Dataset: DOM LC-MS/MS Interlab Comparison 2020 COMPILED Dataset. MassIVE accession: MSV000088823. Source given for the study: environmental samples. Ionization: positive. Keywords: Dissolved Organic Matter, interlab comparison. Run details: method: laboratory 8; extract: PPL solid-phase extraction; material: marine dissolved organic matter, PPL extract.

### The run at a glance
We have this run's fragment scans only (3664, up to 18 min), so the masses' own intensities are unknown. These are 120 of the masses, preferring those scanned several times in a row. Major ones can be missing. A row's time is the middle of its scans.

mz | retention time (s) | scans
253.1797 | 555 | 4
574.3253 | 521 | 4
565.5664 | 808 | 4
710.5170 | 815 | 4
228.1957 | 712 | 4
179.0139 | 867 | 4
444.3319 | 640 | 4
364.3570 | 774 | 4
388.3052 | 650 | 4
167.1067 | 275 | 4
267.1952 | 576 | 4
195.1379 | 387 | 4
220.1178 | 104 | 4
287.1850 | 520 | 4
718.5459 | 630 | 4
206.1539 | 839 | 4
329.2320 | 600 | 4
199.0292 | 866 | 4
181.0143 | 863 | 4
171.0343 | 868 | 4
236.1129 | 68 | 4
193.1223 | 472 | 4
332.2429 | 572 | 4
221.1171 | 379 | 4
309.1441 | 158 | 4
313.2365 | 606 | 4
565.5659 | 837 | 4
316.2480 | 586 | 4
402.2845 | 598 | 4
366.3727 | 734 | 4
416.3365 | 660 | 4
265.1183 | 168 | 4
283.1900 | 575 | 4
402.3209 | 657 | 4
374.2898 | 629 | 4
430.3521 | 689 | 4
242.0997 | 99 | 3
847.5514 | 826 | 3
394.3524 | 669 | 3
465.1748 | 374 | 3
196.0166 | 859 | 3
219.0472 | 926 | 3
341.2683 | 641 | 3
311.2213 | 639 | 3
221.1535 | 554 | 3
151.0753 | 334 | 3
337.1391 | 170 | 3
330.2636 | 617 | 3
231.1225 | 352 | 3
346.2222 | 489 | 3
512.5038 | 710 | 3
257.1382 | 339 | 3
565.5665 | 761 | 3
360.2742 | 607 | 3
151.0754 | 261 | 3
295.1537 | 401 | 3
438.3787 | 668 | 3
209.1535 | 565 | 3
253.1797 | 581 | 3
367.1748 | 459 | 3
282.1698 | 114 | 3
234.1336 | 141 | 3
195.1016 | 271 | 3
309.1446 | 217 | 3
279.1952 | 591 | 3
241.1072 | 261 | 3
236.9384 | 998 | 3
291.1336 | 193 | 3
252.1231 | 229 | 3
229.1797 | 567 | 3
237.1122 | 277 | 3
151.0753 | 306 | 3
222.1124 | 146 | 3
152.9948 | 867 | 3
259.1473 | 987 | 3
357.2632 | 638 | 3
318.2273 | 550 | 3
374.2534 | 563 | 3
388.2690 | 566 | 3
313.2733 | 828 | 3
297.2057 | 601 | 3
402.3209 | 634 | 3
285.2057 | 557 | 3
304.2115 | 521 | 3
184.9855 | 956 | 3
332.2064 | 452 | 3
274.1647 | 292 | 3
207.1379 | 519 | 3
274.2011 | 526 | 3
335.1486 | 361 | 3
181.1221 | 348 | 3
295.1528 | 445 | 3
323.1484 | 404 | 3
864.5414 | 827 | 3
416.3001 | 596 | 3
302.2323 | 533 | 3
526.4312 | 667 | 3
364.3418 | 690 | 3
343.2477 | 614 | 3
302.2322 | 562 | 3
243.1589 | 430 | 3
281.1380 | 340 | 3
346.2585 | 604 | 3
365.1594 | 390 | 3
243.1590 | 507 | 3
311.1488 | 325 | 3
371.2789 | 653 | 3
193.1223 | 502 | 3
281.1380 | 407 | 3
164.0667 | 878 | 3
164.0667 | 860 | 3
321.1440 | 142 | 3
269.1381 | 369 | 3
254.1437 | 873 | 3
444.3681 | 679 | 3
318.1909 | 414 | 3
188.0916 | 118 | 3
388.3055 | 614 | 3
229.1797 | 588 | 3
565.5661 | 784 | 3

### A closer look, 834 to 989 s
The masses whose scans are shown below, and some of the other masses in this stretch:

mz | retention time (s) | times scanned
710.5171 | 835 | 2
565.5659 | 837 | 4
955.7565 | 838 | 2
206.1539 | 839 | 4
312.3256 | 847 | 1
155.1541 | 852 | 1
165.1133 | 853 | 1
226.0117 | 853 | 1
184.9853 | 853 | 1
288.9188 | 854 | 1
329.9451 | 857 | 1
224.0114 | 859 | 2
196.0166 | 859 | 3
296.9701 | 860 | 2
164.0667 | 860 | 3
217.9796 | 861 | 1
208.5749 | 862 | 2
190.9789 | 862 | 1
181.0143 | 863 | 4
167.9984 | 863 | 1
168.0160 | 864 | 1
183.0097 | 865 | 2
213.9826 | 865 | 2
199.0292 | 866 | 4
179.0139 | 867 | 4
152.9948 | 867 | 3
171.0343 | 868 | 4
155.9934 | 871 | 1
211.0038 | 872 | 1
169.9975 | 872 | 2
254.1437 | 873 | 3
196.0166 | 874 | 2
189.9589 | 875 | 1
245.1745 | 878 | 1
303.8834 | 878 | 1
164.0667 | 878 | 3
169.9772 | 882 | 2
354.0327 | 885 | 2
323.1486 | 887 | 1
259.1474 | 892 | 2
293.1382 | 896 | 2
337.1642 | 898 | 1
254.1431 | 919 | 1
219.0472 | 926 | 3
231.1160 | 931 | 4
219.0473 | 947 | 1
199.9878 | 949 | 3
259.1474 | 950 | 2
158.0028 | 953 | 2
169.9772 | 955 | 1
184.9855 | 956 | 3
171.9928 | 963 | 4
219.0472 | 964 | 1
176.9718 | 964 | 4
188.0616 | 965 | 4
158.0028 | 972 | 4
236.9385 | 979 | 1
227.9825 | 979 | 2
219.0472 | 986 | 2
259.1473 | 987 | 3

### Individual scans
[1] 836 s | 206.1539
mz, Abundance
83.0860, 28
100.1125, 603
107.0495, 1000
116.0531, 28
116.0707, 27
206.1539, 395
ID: Likely formula C13H19NO ([M+H]+, ion C13H20NO+). Estimated probability 0.98. Class: Phenols.
Candidates for C13H19NO [M+H]+, with the chance of each: 0.46 2-[(cyclohexylamino)methyl]phenol, Oc1ccccc1CNC1CCCCC1; 0.54 not listed
Peaks: 100.1125 C6H14N+; 107.0495 C7H7O+ loss of C6H13N; 206.1539 C13H20NO+ precursor

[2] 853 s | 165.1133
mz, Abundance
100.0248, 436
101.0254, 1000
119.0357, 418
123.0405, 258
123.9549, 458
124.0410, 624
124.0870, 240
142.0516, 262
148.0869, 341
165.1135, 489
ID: Tentative composition C8H13N4+. The call may need more than this one scan. Some main peaks are unassigned, so the spectrum may be mixed.

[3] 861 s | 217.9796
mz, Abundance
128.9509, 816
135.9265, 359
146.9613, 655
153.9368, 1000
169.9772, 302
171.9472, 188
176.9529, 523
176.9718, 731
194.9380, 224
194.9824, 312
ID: Reads as inorganic or metal-containing ion. Estimated probability 0.80.

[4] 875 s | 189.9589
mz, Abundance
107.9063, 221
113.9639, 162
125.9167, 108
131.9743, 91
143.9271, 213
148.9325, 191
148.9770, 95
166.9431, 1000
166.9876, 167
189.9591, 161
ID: Reads as inorganic or metal-containing ion. Estimated probability 0.80.

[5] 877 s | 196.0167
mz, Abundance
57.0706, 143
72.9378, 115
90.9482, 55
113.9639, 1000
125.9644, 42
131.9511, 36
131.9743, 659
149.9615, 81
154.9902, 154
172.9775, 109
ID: Reads as inorganic or metal-containing ion. Estimated probability 0.80.

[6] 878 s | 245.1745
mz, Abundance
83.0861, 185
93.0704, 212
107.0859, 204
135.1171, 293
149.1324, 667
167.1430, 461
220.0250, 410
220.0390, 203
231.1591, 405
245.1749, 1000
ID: By mass alone: 167.1430 C11H19O+, 83.0861 C6H11+.

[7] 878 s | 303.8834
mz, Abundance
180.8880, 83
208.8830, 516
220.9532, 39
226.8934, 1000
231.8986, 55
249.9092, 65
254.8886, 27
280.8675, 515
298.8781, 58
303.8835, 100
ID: Reads as inorganic or metal-containing ion. Estimated probability 0.80.

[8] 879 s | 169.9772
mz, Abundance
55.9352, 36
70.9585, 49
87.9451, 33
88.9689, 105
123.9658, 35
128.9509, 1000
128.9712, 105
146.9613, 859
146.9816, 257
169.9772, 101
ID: Reads as inorganic or metal-containing ion. Estimated probability 0.80.

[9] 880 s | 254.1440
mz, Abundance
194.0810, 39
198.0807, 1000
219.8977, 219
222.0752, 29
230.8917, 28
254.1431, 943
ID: [M+H]+ of C11H19N5S; best candidate, uncertain: Irgarol, CSc1nc(NC2CC2)nc(NC(C)(C)C)n1. Estimated probability 0.69.
Candidates for C11H19N5S [M+H]+, with the chance of each: 0.69 Irgarol, CSc1nc(NC2CC2)nc(NC(C)(C)C)n1; 0.31 not listed
Peaks: 198.0807 C7H12N5S+ loss of C4H8; 254.1431 C11H20N5S+ precursor

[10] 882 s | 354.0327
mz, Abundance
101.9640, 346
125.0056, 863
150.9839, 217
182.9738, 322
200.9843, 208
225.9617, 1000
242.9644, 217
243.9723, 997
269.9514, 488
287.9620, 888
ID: Reads as inorganic or metal-containing ion. Estimated probability 0.80.

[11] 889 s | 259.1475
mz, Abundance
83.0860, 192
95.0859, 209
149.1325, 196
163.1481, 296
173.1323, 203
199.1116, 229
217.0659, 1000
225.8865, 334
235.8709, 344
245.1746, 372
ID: By mass alone: 163.1481 C12H19+, 149.1325 C11H17+, 95.0859 C7H11+, 83.0860 C6H11+.

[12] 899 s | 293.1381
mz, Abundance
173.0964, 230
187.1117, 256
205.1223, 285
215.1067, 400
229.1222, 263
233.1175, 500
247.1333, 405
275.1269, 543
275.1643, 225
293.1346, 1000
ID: Mass differences fit CH2O2 to 247.1333, C2H4O2 to 233.1175, CH2O2 + H2O to 229.1222.

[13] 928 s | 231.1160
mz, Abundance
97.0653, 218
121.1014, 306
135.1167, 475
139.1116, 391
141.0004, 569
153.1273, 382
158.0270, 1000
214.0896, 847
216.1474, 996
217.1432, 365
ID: Tentative composition C10H19N2O2S+. Estimated probability 0.69.
Peaks: 97.0653 C6H9O+; 121.1014 C9H13+; 135.1167 C10H15+ loss of H4N2O2S; 139.1116 C9H15O+ loss of CH4N2OS; 153.1273 C10H17O+ loss of H2N2OS; 158.0270 C6H8NO2S+ loss of C4H11N; 214.0896 C10H16NO2S+ loss of NH3

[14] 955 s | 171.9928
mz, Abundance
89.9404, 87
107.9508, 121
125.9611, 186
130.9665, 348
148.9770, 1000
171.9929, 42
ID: Reads as inorganic or metal-containing ion. Estimated probability 0.80.

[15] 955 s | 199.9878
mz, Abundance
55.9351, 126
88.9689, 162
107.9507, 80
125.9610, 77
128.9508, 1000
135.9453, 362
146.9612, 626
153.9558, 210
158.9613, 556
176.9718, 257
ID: Reads as inorganic or metal-containing ion. Estimated probability 0.80.

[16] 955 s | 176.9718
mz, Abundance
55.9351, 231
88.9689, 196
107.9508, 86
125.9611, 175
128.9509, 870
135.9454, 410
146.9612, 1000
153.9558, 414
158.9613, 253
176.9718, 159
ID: Reads as inorganic or metal-containing ion. Estimated probability 0.80.

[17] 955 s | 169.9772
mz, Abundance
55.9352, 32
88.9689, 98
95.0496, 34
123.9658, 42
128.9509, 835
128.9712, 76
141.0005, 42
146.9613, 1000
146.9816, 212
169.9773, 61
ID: Reads as inorganic or metal-containing ion. Estimated probability 0.80.

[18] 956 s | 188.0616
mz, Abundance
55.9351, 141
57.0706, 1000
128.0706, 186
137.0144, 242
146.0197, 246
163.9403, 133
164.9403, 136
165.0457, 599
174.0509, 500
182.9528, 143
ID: By mass alone: 128.0706 C6H10NO2+.

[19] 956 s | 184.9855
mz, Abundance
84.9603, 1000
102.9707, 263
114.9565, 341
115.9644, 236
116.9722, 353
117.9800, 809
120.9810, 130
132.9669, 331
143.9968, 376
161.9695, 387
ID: Reads as inorganic or metal-containing ion. Estimated probability 0.80.

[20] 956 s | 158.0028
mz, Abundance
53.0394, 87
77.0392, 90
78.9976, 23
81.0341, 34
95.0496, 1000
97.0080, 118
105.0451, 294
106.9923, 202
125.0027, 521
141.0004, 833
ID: By mass alone: 77.0392 C6H5+.

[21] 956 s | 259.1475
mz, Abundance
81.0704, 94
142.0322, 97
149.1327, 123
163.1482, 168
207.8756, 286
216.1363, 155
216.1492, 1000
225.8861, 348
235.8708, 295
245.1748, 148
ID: By mass alone: 163.1482 C12H19+, 149.1327 C11H17+, 81.0704 C6H9+.

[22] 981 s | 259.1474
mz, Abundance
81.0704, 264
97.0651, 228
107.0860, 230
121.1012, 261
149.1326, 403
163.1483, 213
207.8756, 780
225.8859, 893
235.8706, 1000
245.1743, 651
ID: By mass alone: 163.1483 C12H19+, 149.1326 C11H17+, 121.1012 C9H13+, 107.0860 C8H11+, 97.0651 C6H9O+, 81.0704 C6H9+.

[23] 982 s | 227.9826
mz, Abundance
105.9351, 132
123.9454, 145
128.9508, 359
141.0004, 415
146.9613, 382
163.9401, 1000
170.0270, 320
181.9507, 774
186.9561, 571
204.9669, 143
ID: Reads as inorganic or metal-containing ion. Estimated probability 0.80.

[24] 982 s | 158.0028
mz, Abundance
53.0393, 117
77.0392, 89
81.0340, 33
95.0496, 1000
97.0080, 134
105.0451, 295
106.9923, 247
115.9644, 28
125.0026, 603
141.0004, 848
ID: By mass alone: 77.0392 C6H5+.

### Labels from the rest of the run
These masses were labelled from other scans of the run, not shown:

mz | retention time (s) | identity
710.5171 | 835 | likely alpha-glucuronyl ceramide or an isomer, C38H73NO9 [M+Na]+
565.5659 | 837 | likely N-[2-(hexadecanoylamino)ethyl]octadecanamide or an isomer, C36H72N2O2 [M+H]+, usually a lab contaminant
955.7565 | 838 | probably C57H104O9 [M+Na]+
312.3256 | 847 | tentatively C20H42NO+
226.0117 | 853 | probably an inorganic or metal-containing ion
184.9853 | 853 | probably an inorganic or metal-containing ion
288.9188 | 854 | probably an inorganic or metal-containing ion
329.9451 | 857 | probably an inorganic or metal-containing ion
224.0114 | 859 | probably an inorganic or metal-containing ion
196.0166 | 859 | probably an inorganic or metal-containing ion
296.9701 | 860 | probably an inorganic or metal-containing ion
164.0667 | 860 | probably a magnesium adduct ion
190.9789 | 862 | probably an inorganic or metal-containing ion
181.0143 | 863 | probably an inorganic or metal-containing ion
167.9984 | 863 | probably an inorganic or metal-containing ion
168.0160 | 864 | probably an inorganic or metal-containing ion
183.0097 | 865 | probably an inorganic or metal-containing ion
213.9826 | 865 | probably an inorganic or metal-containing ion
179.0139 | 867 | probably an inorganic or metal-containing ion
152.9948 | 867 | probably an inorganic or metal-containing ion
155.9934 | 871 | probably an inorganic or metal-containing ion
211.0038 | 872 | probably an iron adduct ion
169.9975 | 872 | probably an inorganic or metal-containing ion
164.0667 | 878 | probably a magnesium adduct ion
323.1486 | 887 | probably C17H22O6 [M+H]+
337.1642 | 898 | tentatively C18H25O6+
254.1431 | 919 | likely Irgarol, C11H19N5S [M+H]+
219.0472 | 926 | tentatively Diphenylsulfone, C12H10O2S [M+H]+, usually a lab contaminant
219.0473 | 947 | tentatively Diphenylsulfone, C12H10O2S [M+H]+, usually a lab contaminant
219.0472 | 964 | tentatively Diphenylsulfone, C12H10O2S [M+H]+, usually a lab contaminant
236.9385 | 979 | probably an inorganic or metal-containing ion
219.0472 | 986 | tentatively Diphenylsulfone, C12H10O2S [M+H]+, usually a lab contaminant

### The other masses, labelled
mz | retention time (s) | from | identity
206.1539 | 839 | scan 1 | probably C13H19NO [M+H]+
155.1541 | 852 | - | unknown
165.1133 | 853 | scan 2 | tentatively C8H13N4+ (the spectrum may be mixed)
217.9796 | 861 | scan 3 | probably an inorganic or metal-containing ion
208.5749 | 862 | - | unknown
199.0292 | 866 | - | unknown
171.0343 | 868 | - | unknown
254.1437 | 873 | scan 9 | tentatively Irgarol, C11H19N5S [M+H]+
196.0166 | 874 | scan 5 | probably an inorganic or metal-containing ion
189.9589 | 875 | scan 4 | probably an inorganic or metal-containing ion
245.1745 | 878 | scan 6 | unknown
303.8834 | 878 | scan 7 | probably an inorganic or metal-containing ion
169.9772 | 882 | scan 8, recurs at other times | probably an inorganic or metal-containing ion (perhaps background, or a peak's tail)
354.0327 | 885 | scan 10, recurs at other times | probably an inorganic or metal-containing ion (perhaps background, or a peak's tail)
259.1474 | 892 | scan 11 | unknown
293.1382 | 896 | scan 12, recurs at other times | unknown (perhaps background, or a peak's tail)
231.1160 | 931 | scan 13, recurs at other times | tentatively C10H19N2O2S+ (perhaps background, or a peak's tail)
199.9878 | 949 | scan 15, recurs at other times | probably an inorganic or metal-containing ion (perhaps background, or a peak's tail)
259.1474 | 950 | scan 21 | unknown
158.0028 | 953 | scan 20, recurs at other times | unknown (perhaps background, or a peak's tail)
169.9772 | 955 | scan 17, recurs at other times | probably an inorganic or metal-containing ion (perhaps background, or a peak's tail)
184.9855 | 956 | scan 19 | probably an inorganic or metal-containing ion
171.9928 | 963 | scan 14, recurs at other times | probably an inorganic or metal-containing ion (perhaps background, or a peak's tail)
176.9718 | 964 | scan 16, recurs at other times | probably an inorganic or metal-containing ion (perhaps background, or a peak's tail)
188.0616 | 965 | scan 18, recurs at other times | unknown (perhaps background, or a peak's tail)
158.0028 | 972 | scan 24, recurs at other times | unknown (perhaps background, or a peak's tail)
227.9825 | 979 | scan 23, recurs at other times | probably an inorganic or metal-containing ion (perhaps background, or a peak's tail)
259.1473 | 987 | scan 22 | unknown